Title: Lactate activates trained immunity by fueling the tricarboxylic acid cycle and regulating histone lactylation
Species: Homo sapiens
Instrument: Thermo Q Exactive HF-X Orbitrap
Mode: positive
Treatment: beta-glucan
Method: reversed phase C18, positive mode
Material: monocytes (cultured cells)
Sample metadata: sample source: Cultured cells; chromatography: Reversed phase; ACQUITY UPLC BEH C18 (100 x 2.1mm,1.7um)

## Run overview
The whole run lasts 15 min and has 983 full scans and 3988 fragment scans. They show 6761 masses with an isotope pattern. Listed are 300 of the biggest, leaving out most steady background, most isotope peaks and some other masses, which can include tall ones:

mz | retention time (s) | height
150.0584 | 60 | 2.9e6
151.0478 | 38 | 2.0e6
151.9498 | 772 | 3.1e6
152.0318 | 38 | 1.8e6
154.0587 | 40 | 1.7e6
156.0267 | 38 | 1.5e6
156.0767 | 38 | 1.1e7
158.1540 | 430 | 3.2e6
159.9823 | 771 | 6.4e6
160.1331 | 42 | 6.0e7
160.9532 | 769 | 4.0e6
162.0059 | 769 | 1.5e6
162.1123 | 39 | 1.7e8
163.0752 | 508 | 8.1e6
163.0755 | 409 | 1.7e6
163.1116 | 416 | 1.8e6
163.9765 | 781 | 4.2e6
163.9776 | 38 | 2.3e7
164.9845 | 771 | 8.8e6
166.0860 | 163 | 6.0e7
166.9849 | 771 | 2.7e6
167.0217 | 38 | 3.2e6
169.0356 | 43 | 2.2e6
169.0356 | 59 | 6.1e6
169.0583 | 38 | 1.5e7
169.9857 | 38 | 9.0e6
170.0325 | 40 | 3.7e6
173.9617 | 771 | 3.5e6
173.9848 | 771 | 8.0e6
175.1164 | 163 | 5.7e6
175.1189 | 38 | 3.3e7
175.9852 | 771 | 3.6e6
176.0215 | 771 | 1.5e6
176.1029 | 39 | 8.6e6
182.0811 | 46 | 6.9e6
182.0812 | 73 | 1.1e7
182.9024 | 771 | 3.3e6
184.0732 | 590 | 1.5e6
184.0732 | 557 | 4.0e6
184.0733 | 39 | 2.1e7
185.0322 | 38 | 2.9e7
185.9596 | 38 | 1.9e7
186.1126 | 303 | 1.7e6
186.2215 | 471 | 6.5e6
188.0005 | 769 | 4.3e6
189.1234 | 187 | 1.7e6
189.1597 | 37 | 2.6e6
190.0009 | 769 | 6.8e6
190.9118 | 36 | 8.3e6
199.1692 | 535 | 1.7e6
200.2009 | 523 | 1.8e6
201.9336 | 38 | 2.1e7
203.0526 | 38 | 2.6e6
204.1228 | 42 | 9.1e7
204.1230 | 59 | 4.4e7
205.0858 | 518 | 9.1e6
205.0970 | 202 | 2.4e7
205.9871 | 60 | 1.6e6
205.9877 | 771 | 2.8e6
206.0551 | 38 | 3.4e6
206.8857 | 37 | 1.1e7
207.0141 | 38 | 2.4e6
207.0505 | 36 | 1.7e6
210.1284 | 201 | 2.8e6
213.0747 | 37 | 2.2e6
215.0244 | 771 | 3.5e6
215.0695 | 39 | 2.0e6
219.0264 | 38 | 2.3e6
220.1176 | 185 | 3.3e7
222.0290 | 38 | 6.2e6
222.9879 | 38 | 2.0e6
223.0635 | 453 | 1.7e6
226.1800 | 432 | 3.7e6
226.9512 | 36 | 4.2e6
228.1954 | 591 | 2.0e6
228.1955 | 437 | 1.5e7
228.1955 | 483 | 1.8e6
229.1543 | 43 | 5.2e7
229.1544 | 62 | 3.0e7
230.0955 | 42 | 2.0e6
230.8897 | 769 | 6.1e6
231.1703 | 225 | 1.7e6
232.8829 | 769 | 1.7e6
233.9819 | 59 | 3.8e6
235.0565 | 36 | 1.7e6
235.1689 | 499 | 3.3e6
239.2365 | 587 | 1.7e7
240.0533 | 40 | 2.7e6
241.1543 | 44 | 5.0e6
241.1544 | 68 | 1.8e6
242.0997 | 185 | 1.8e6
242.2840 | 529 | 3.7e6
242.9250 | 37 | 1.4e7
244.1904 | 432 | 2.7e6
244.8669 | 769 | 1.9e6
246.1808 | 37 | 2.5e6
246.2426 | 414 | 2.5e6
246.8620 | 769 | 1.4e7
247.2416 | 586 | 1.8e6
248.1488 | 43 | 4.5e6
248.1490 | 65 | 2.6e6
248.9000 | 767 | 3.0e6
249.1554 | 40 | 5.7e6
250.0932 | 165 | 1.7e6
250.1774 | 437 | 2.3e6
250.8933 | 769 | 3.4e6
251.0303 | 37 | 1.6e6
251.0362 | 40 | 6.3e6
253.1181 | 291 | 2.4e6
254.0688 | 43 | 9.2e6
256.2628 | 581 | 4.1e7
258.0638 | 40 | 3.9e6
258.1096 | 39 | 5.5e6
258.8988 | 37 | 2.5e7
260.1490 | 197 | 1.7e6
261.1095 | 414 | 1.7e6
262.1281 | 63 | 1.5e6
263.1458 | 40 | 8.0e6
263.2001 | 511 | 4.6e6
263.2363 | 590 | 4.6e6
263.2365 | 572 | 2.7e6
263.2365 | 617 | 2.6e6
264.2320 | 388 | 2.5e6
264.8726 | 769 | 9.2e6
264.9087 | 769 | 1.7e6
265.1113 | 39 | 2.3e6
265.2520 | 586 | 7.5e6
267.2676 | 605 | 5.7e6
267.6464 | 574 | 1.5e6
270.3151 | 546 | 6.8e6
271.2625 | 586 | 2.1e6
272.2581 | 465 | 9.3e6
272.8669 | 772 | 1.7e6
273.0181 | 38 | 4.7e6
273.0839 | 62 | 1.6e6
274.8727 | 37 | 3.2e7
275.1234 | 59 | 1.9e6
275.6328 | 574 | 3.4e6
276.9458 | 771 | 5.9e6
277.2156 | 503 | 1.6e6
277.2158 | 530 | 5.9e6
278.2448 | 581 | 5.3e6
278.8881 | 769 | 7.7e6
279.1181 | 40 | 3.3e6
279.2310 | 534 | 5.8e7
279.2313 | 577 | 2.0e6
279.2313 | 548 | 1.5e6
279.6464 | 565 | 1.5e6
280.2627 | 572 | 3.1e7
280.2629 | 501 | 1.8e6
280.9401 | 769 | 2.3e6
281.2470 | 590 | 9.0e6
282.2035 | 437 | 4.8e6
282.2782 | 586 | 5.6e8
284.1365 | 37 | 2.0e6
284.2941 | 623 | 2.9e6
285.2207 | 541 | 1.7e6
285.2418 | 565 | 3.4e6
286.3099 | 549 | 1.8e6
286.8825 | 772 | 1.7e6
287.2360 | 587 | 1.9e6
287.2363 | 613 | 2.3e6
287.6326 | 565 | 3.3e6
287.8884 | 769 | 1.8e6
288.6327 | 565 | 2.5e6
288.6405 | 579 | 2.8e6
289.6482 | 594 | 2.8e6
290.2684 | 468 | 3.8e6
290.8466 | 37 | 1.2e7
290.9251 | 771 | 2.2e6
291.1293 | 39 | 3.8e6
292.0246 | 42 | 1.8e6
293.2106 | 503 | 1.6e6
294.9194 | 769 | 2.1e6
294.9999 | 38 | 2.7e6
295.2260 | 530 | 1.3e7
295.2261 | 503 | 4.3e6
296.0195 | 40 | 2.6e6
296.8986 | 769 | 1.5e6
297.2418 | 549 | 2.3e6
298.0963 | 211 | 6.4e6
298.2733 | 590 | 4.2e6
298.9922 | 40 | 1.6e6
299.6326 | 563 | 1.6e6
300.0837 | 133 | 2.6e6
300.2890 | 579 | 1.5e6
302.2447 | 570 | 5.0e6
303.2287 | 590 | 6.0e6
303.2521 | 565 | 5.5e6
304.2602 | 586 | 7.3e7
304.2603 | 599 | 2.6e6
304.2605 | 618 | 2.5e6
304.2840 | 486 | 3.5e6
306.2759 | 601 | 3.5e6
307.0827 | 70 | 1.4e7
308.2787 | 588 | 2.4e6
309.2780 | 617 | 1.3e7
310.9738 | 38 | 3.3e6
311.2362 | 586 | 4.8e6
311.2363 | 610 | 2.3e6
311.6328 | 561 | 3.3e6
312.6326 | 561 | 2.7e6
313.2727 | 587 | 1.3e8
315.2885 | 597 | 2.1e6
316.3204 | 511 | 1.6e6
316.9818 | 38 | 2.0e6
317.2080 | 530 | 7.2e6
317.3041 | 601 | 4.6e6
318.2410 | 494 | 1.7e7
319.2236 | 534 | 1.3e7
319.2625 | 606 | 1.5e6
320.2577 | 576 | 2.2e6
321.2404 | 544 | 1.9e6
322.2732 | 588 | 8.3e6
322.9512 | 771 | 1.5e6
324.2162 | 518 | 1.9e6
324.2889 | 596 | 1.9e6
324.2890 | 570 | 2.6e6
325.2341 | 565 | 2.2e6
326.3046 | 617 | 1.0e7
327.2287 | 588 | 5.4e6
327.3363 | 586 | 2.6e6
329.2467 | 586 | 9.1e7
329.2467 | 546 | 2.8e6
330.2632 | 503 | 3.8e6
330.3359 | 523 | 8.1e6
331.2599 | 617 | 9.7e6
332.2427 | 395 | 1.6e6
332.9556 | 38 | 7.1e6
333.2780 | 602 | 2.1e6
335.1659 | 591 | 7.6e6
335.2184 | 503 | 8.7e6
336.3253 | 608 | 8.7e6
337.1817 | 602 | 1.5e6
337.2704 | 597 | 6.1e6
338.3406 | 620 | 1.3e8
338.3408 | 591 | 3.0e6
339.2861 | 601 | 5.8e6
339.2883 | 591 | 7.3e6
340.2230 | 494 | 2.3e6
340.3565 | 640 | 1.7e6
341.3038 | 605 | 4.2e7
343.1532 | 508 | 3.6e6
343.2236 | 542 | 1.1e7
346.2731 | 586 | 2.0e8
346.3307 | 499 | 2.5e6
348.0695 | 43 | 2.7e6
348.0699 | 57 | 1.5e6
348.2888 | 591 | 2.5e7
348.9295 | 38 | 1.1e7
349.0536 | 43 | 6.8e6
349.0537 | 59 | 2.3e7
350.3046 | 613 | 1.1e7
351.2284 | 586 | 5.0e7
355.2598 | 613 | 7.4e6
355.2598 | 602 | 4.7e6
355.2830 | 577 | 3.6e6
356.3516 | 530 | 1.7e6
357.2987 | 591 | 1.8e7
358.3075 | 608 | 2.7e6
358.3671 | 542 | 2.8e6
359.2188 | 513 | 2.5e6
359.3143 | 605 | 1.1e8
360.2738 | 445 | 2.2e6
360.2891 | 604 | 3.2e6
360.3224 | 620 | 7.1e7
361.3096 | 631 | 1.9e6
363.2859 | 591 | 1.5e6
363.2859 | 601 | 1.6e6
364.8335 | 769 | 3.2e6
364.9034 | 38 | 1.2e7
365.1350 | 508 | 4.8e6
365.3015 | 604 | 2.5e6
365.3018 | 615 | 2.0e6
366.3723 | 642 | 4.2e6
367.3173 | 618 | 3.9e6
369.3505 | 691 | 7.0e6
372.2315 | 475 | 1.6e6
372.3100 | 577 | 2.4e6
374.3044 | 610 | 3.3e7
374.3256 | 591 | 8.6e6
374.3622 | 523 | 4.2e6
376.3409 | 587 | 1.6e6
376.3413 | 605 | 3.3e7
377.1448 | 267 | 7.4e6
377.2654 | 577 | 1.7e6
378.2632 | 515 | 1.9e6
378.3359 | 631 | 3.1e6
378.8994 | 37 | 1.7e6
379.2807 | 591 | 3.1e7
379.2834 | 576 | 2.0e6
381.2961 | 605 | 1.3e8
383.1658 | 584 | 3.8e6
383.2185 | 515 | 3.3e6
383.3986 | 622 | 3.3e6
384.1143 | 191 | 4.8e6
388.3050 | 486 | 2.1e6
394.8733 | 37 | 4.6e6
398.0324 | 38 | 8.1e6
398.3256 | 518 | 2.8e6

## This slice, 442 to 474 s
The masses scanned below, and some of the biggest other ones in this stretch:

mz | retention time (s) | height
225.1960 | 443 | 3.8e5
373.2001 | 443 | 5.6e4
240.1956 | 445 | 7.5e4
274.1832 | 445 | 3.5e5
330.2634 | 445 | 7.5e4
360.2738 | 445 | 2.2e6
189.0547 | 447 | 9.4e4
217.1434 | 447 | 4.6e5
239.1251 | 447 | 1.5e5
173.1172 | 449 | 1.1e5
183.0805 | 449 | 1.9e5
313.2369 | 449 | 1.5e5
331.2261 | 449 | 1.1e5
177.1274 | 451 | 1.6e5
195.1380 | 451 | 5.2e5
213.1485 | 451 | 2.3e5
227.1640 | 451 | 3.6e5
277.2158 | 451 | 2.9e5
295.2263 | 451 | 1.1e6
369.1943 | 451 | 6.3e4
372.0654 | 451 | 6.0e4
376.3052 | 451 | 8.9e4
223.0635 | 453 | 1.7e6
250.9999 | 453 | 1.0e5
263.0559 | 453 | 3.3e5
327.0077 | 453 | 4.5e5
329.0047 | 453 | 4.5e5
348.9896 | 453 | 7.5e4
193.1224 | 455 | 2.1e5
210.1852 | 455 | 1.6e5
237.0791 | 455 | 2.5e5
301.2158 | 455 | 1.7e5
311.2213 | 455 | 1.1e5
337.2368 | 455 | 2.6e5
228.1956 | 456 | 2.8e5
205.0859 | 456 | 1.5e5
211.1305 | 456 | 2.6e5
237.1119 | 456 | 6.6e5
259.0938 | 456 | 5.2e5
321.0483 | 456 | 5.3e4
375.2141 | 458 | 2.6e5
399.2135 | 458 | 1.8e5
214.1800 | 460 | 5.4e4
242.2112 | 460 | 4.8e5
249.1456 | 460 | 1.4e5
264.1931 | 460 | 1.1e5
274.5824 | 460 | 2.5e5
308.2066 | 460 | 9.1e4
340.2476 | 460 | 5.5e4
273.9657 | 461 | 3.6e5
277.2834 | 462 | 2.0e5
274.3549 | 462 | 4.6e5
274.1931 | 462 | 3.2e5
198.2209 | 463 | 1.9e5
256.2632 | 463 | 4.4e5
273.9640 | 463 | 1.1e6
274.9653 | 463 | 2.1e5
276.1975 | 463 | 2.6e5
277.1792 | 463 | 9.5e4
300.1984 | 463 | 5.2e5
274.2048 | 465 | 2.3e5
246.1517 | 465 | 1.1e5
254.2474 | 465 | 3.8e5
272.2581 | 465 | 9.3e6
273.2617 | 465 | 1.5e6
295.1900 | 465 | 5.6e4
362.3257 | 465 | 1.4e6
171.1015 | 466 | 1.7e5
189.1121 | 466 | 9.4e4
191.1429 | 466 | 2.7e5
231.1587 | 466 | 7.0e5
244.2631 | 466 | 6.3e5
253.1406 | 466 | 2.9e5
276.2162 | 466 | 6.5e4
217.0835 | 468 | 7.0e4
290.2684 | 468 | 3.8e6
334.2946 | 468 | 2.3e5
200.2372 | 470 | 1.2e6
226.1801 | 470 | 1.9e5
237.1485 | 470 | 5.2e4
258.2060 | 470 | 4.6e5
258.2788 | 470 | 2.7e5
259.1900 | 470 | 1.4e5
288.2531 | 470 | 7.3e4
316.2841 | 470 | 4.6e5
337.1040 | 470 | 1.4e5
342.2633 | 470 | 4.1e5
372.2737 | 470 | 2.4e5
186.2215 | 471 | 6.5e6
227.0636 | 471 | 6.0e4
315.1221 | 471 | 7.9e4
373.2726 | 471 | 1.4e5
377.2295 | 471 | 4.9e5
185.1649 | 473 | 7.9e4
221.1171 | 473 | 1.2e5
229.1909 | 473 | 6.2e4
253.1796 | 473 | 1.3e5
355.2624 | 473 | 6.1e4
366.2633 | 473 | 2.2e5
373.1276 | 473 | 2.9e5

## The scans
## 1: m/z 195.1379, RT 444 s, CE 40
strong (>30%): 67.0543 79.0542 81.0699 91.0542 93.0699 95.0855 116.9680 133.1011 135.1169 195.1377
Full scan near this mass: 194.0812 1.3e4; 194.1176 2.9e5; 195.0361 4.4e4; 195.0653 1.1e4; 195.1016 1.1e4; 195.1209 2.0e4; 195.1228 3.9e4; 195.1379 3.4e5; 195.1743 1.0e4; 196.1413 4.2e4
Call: Composition C12H19O2+; not identified further. (p = 1.00)

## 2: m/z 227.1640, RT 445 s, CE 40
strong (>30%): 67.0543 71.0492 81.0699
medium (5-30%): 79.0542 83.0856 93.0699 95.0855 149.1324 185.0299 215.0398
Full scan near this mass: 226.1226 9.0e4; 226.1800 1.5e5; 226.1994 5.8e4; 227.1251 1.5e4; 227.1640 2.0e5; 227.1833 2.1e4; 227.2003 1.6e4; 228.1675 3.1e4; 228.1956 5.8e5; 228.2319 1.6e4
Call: C13H23O3+; most likely C13H22O3 as [M+H]+. No structure assigned. (p = 0.76)

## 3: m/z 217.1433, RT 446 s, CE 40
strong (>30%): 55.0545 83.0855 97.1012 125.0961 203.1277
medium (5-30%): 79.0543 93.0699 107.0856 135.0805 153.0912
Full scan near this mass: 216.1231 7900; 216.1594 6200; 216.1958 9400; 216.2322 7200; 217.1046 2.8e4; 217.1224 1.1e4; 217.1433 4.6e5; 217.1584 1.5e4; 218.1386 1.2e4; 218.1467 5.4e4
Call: [M+H]+ of C11H20O4; best candidate, uncertain: Dimethyl azelate, COC(=O)CCCCCCCC(=O)OC. (p = 0.69). Likely class: Fatty Acyls.
Ranked candidates for C11H20O4 [M+H]+: Dimethyl azelate, COC(=O)CCCCCCCC(=O)OC, p=69%; 10-Methoxy-10-oxodecanoic acid, COC(=O)CCCCCCCCC(=O)O, p=4%; something else, p=27%

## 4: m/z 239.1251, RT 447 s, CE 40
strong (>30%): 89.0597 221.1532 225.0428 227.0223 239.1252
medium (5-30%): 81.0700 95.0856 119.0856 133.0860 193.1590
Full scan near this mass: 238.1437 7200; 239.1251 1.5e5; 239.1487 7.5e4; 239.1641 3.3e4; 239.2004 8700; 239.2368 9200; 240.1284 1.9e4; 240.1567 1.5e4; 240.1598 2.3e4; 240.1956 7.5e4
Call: Elutes with scan 3, and the two masses fit one molecule, C11H20O4, as [M+H]+ there and [M+Na]+ here. [M+Na]+ of C11H20O4; best candidate, uncertain: Dimethyl azelate, COC(=O)CCCCCCCC(=O)OC. (p = 0.66) Likely class: Fatty Acyls. This ion alone may not settle the call.

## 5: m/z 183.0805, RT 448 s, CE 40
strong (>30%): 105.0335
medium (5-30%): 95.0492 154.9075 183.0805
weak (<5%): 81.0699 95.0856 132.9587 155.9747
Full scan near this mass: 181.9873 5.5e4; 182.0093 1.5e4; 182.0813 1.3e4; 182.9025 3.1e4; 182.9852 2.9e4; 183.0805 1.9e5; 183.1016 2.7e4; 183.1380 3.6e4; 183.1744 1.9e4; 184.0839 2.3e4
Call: Likely Benzophenone, O=C(c1ccccc1)c1ccccc1 (C13H10O, [M+H]+). (p = 0.86) Likely class: Benzene and substituted derivatives. The spectrum may be mixed.
Ranked candidates for C13H10O [M+H]+: Benzophenone, O=C(c1ccccc1)c1ccccc1, p=86%; something else, p=14%

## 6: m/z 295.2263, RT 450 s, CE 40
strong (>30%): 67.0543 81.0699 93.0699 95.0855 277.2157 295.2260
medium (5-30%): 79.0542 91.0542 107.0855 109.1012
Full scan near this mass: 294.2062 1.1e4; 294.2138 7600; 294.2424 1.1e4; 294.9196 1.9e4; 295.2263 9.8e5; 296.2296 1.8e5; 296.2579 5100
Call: Composition C18H31O3+; not identified further. (p = 1.00)

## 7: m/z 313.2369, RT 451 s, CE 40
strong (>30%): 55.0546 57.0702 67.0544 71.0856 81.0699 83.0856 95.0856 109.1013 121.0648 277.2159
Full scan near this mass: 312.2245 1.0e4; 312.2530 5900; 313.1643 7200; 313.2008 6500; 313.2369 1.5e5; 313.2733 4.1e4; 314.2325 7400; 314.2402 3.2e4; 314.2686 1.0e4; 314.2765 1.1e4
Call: Composition C18H33O4+; not identified further. (p = 1.00)

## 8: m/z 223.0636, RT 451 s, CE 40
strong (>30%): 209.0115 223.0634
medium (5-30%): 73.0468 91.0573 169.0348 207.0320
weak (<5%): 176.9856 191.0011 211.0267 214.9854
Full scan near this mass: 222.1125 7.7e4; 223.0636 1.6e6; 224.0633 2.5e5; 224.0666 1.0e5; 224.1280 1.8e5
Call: Likely metal adduct ion. (p = 0.55)

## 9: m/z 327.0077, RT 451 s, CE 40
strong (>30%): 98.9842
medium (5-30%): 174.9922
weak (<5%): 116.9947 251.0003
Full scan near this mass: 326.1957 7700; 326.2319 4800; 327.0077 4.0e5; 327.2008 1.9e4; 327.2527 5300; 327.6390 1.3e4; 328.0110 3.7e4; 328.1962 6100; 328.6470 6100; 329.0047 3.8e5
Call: Ion formula probably C9H19Cl3O4P+. (p = 0.88)

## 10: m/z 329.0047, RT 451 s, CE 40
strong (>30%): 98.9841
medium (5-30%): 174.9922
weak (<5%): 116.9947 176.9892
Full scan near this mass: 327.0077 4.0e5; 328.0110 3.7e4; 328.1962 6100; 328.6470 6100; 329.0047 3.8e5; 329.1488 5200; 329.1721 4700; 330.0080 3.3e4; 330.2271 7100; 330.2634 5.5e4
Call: Ion formula probably C9H19Cl3O4P+. (p = 0.86) Likely class: Organic phosphoric acids and derivatives. The selected precursor is its M+2 isotope peak.

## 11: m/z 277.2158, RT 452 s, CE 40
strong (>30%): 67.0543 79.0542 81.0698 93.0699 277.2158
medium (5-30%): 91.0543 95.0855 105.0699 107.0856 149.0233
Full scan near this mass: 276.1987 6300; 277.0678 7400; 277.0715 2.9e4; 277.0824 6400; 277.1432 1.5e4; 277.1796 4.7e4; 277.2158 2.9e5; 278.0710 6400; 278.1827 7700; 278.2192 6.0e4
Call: Composition C18H29O2+; not identified further. (p = 1.00)

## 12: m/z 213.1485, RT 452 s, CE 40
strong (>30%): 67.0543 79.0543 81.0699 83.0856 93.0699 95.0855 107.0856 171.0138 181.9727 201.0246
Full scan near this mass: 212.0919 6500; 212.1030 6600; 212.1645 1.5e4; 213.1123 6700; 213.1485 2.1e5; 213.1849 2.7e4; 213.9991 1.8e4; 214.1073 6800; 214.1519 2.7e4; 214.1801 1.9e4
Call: Composition C12H21O3+; not identified further. (p = 1.00)

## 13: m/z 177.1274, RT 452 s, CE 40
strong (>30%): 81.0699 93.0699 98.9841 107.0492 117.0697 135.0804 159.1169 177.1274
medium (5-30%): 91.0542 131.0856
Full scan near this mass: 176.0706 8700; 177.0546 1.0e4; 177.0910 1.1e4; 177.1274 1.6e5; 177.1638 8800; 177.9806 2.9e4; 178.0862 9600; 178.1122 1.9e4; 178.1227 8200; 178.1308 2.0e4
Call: Composition C12H17O+; not identified further. (p = 1.00)

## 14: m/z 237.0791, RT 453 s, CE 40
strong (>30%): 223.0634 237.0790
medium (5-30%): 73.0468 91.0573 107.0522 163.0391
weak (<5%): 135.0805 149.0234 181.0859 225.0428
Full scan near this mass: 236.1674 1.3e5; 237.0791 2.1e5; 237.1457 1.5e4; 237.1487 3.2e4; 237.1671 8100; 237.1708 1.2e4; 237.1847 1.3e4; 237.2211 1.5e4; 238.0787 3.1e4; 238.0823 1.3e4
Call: Likely siloxane background ion. (p = 0.95)

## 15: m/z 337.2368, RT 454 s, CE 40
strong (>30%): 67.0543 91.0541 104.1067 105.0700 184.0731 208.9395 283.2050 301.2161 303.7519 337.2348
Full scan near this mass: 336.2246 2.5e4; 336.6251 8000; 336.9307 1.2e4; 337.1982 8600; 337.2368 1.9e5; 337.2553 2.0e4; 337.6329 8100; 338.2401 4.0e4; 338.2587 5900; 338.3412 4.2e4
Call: Neutral losses: 2 H2O to 301.2161, 3 H2O to 283.2050. Fragments with one fitting formula: 105.0700 C8H9+, 104.1067 C5H14NO+, 91.0541 C7H7+, 67.0543 C5H7+. Often a marker: 104.1067 (choline), 91.0541 (benzyl or tropylium); isomers are possible.

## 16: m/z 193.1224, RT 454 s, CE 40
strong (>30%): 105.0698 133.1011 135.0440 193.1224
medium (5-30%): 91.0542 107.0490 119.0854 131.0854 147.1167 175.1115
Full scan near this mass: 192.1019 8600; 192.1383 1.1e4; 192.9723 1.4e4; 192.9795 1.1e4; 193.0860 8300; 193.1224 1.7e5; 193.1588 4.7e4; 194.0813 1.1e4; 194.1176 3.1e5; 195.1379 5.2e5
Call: Composition C12H17O2+; not identified further. (p = 1.00)

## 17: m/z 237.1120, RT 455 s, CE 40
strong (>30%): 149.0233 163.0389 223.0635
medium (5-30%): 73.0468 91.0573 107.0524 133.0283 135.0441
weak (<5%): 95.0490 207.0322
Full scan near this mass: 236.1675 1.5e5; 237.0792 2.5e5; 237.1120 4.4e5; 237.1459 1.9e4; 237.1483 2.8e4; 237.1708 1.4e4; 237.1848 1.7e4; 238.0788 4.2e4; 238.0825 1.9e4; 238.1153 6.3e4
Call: Tentatively Butyl methyl phthalate, CCCCOC(=O)c1ccccc1C(=O)OC or a related isomer (C13H16O4, [M+H]+). (p = 0.70) Likely class: Benzene and substituted derivatives.

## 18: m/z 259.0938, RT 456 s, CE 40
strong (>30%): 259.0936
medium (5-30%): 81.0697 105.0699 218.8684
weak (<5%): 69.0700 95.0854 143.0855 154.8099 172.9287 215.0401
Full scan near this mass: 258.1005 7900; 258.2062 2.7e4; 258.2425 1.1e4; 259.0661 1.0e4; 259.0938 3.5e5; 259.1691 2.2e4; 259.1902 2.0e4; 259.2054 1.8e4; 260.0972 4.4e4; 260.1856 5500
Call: Appears at about the same time as scan 17, and together they fit one molecule, C13H16O4, as [M+H]+ there and [M+Na]+ here. The ion is then C13H16NaO4+.

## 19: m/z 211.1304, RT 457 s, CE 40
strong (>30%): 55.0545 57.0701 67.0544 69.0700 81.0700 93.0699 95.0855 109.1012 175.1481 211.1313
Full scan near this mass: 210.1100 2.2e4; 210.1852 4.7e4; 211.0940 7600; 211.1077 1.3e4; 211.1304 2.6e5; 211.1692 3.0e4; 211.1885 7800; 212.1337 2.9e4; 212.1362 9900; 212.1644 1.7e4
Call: Fragments with one fitting formula: 69.0700 C5H9+, 57.0701 C4H9+, 55.0545 C4H7+.

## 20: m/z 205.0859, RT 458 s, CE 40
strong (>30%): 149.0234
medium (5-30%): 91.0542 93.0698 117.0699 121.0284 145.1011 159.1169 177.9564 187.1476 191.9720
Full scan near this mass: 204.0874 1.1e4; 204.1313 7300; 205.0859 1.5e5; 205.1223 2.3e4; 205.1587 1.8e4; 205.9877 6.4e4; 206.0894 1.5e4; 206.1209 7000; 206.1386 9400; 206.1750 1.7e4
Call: Ion formula probably C12H13O3+. (p = 0.90).
Ranked candidates for C12H14O4 [M+H-H2O]+: Diethyl phthalate, CCOC(=O)c1ccccc1C(=O)OCC, p=14%; something else, p=86%

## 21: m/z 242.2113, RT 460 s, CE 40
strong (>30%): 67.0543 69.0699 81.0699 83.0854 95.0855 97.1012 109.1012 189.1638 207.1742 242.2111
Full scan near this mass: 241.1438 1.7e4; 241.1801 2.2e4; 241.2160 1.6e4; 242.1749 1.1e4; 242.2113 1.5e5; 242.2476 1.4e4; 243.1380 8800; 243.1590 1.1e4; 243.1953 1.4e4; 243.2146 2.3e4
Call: Composition C14H28NO2+; not identified further. (p = 1.00)

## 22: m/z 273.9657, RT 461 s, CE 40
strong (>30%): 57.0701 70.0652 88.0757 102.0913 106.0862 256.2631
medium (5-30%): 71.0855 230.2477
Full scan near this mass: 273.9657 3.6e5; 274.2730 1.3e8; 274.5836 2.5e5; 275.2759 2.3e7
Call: Likely multiply charged ion. This ion alone may not settle the call. (p = 0.90) The spectrum may be mixed.

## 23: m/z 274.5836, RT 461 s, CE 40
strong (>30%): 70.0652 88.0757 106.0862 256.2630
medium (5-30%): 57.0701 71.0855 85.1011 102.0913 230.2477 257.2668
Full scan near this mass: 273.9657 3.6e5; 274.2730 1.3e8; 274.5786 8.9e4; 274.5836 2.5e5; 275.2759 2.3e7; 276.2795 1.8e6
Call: Fragments with one fitting formula: 71.0855 C5H11+, 70.0652 C4H8N+, 57.0701 C4H9+. Often a marker: 70.0652 (proline immonium); isomers are possible. The spectrum may be mixed.

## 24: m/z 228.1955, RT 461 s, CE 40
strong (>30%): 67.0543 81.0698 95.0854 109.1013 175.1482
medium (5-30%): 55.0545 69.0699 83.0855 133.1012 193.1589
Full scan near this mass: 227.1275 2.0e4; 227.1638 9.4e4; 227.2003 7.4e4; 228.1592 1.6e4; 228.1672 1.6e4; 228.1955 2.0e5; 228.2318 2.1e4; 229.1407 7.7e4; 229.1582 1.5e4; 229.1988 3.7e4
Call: Composition C13H26NO2+; not identified further. (p = 1.00)

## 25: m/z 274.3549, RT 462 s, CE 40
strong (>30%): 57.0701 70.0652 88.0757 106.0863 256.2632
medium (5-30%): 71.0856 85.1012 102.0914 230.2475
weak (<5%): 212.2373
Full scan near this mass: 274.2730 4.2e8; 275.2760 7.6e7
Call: Fragments with one fitting formula: 71.0856 C5H11+, 70.0652 C4H8N+, 57.0701 C4H9+. Often a marker: 70.0652 (proline immonium); isomers are possible. The spectrum may be mixed.

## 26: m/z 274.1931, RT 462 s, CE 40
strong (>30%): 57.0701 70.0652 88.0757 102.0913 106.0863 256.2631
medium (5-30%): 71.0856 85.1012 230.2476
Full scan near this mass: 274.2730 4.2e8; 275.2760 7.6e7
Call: Fragments with one fitting formula: 102.0913 C5H12NO+, 88.0757 C4H10NO+, 71.0856 C5H11+, 70.0652 C4H8N+, 57.0701 C4H9+. Often a marker: 70.0652 (proline immonium); isomers are possible. The spectrum may be mixed.

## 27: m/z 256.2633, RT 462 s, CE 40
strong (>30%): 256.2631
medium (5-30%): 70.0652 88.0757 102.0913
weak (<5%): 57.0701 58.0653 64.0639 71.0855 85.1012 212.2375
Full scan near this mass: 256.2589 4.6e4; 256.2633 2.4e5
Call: Composition C16H34NO+; not identified further. (p = 1.00) Likely class: Organonitrogen compounds.

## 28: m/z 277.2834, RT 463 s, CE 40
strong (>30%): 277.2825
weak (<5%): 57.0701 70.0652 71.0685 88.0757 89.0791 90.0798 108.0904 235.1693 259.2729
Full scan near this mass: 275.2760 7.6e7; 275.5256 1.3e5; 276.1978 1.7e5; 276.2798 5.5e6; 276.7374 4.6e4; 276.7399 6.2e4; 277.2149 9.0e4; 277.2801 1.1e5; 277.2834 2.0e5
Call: Neutral losses: H2O to 259.2729. Fragments with one fitting formula: 70.0652 C4H8N+, 57.0701 C4H9+. Often a marker: 70.0652 (proline immonium); isomers are possible. The spectrum may be mixed.

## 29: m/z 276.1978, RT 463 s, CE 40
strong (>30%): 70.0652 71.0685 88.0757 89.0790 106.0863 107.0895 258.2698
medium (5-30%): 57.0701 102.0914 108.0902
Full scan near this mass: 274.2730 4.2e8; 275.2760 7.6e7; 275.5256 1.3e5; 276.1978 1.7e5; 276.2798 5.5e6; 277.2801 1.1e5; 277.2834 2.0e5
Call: Fragments with one fitting formula: 106.0863 C4H12NO2+, 102.0914 C5H12NO+, 88.0757 C4H10NO+, 70.0652 C4H8N+, 57.0701 C4H9+. Often a marker: 70.0652 (proline immonium); isomers are possible. The spectrum may be mixed.

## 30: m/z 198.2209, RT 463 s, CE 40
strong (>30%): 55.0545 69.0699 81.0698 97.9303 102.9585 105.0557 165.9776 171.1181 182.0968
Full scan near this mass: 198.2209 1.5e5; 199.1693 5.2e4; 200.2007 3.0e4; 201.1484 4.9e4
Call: Ion formula probably C13H28N+.

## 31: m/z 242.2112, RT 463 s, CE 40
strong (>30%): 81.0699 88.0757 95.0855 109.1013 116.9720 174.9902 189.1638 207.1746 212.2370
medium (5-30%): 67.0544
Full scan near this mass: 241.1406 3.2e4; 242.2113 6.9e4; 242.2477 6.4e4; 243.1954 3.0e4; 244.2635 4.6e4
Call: Composition C14H28NO2+; not identified further. (p = 0.94)

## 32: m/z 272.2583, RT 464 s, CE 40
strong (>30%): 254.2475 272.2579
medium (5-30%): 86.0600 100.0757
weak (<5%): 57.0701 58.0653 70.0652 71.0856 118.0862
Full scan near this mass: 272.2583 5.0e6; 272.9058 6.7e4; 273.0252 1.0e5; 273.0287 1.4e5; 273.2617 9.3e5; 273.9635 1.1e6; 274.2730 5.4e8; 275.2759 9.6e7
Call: C16H34NO2+; most likely C16H33NO2 as [M+H]+. No structure assigned. (p = 0.81).
Ranked candidates for C16H33NO2 [M+H]+: CCCCCCCCCCCCN1CCOC(O)C1 (in silico), p=11%; something else, p=89%

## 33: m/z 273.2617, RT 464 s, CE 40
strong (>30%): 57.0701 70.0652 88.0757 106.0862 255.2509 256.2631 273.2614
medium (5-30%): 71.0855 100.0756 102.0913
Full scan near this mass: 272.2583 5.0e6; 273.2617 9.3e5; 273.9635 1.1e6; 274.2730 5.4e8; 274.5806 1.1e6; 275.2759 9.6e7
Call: Composition C16H34NO2+; not identified further. The selected precursor is its M+1 isotope peak. (p = 0.90) The spectrum may be mixed.

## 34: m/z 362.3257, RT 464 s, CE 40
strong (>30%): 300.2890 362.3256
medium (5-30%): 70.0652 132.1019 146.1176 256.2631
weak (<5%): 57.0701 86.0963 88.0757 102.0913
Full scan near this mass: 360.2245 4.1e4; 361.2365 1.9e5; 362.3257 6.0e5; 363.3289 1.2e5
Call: Composition C20H44NO4+; not identified further. (p = 1.00) Likely class: Organonitrogen compounds.

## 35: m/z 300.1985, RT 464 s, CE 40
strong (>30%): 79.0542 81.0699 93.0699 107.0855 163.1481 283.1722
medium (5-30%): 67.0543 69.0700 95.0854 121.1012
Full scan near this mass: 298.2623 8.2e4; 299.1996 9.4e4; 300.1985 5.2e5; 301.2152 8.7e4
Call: Composition C16H30NO2S+; not identified further. (p = 0.93)

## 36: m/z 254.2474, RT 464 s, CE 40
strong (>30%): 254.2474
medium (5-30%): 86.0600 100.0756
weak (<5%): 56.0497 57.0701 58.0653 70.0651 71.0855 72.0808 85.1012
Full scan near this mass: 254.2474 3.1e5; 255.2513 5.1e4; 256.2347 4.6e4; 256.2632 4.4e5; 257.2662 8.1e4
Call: Appears at about the same time as scan 32, and the two masses fit one molecule, C16H33NO2, as [M+H]+ there and [M+H-H2O]+ here. So this ion is probably C16H32NO+.

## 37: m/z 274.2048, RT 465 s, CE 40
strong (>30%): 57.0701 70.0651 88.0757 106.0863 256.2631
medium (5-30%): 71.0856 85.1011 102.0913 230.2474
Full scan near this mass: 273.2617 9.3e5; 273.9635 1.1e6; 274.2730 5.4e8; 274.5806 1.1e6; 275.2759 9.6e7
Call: Fragments with one fitting formula: 85.1011 C6H13+, 71.0856 C5H11+, 70.0651 C4H8N+, 57.0701 C4H9+. Often a marker: 70.0651 (proline immonium); isomers are possible. The spectrum may be mixed.

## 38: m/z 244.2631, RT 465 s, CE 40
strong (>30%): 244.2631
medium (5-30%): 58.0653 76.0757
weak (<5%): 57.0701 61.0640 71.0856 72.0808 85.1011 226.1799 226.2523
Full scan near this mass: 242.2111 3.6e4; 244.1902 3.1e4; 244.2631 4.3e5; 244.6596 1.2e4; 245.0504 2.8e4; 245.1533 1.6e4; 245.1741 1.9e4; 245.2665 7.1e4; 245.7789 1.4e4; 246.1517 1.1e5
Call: C15H34NO+; most likely C15H33NO as [M+H]+. No structure assigned. (p = 0.94). Likely class: Organonitrogen compounds.
Ranked candidates for C15H33NO [M+H]+: 2-[dodecyl(methyl)amino]ethanol, CCCCCCCCCCCCN(C)CCO, p=17%; something else, p=83%

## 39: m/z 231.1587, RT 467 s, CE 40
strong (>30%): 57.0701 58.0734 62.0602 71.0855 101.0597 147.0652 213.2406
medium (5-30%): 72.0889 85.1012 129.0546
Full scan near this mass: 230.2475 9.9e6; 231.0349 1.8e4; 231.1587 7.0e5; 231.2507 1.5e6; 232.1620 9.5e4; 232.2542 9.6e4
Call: Ion formula probably C12H23O4+. (p = 0.71) The spectrum may be mixed.
Ranked candidates for C12H22O4 [M+H]+: Diisopropyl adipate, CC(C)OC(=O)CCCCC(=O)OC(C)C, p=22%; something else, p=78%

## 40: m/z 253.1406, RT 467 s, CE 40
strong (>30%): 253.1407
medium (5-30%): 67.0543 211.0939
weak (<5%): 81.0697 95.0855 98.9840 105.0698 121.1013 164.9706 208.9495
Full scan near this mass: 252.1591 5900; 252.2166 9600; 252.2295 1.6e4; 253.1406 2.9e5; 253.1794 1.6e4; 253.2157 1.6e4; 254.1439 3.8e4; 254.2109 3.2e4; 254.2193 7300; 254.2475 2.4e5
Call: Ion formula probably C12H22NaO4+. This ion alone may not settle the call. (p = 0.69)

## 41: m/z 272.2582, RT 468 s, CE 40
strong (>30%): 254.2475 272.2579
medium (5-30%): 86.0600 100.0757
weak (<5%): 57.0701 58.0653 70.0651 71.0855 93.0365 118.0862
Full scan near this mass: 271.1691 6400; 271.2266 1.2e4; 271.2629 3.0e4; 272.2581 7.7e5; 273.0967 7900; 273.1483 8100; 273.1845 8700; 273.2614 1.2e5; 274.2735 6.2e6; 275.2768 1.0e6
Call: Composition C16H34NO2+; not identified further. May be an in-source fragment. (p = 1.00)

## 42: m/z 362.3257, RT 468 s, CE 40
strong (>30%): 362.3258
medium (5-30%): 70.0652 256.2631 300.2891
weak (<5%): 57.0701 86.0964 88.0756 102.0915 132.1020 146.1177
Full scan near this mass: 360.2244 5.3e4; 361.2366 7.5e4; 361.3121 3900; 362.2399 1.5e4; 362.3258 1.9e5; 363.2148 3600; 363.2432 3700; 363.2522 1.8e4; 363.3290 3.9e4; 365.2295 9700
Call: Composition C20H44NO4+; not identified further. (p = 1.00) Likely class: Organonitrogen compounds.

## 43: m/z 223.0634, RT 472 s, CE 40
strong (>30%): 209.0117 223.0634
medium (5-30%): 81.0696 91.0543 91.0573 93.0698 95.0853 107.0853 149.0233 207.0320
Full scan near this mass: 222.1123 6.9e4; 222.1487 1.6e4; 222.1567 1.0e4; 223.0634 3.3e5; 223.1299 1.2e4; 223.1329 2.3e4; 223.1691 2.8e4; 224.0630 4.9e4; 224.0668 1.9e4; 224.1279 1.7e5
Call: Fragments with one fitting formula: 107.0853 C8H11+, 95.0853 C7H11+, 93.0698 C7H9+, 91.0543 C7H7+, 81.0696 C6H9+. Often a marker: 91.0543 (benzyl or tropylium); isomers are possible.

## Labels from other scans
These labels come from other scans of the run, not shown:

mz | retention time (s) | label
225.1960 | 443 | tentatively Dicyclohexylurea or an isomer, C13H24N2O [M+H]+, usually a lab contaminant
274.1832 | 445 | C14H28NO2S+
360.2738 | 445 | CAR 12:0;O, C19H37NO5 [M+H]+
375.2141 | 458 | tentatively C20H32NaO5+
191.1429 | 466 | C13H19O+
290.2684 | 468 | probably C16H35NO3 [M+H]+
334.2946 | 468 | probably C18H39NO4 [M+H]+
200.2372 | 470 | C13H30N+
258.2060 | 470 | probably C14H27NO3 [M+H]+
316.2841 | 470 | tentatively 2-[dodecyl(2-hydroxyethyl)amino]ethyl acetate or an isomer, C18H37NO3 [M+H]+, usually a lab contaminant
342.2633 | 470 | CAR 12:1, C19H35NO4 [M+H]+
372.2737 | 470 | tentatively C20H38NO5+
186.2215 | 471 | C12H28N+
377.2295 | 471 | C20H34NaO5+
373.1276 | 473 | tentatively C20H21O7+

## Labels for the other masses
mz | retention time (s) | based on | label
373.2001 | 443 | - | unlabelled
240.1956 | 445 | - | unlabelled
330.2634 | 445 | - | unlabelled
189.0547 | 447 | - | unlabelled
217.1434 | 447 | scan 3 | tentatively Dimethyl azelate, C11H20O4 [M+H]+
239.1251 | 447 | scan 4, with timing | probably [M+Na]+ of the molecule that gives 217.1434 (tentatively Dimethyl azelate)
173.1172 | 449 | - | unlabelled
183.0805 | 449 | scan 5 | likely Benzophenone, C13H10O [M+H]+ (the spectrum may be mixed), usually a lab contaminant
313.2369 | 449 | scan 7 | C18H33O4+
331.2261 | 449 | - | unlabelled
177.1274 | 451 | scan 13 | C12H17O+
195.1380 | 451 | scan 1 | C12H19O2+
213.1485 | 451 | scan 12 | C12H21O3+
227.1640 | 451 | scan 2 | probably C13H22O3 [M+H]+
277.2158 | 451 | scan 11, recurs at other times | C18H29O2+ (perhaps background, or a peak's tail)
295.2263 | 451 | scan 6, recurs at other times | C18H31O3+ (perhaps background, or a peak's tail)
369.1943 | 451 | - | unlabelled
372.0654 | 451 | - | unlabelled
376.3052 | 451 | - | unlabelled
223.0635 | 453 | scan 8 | probably a metal adduct ion
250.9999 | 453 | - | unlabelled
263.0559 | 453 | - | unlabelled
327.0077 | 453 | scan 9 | tentatively C9H19Cl3O4P+
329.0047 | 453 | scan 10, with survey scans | probably an isotope peak of 327.0077
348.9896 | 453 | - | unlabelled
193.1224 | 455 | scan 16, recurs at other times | C12H17O2+ (perhaps background, or a peak's tail)
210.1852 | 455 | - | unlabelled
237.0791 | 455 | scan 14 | probably a siloxane background ion
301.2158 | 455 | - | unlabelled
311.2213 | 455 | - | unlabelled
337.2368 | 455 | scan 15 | unlabelled
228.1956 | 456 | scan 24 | C13H26NO2+
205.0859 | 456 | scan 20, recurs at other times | tentatively C12H13O3+ (perhaps background, or a peak's tail)
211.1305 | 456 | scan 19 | unlabelled
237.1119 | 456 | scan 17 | tentatively Butyl methyl phthalate or an isomer, C13H16O4 [M+H]+, usually a lab contaminant
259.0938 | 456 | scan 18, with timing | probably [M+Na]+ of the molecule that gives 237.1119 (tentatively Butyl methyl phthalate or an isomer), usually a lab contaminant
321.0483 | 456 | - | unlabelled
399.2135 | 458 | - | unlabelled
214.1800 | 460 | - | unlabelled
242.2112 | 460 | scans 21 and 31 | C14H28NO2+
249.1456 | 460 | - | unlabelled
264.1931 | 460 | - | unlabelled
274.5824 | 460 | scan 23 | unlabelled
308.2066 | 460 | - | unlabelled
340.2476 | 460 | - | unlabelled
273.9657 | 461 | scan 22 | probably a multiply charged ion
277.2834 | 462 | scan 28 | unlabelled
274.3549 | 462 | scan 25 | unlabelled
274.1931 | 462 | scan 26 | unlabelled
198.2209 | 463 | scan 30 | tentatively C13H28N+
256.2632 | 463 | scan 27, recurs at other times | C16H34NO+ (perhaps background, or a peak's tail)
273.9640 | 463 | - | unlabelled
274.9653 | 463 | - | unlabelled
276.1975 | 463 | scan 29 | unlabelled
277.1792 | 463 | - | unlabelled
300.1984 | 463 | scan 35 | C16H30NO2S+
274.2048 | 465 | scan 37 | unlabelled
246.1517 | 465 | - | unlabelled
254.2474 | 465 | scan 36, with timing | probably [M+H-H2O]+ of the molecule that gives 272.2581 (C16H33NO2)
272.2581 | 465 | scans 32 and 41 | probably C16H33NO2 [M+H]+
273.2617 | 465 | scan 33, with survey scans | probably an isotope peak of 272.2581
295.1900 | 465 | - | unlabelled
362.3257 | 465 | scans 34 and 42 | C20H44NO4+
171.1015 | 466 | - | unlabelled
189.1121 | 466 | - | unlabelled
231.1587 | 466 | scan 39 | tentatively C12H23O4+ (the spectrum may be mixed)
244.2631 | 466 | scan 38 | probably C15H33NO [M+H]+
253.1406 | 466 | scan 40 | tentatively C12H22NaO4+
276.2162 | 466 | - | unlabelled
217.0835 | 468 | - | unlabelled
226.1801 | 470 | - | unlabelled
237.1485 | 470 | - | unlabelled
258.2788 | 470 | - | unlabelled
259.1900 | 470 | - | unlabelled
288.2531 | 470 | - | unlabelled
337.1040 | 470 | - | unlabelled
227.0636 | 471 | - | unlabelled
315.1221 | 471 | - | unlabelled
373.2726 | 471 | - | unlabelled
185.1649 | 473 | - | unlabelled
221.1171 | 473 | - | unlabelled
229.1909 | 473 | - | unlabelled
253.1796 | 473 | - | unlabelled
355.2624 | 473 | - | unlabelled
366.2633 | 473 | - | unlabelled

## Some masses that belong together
- At 447 s, 2 masses probably come from one molecule, tentatively Dimethyl azelate (C11H20O4): 217.1434 [M+H]+ and 239.1251 [M+Na]+.
- At 456 s, 2 masses probably come from one molecule, tentatively Butyl methyl phthalate or an isomer (C13H16O4), usually a lab contaminant: 237.1119 [M+H]+ and 259.0938 [M+Na]+.
- At 465 s, 2 masses probably come from one molecule, C16H33NO2: 272.2581 [M+H]+ and 254.2474 [M+H-H2O]+.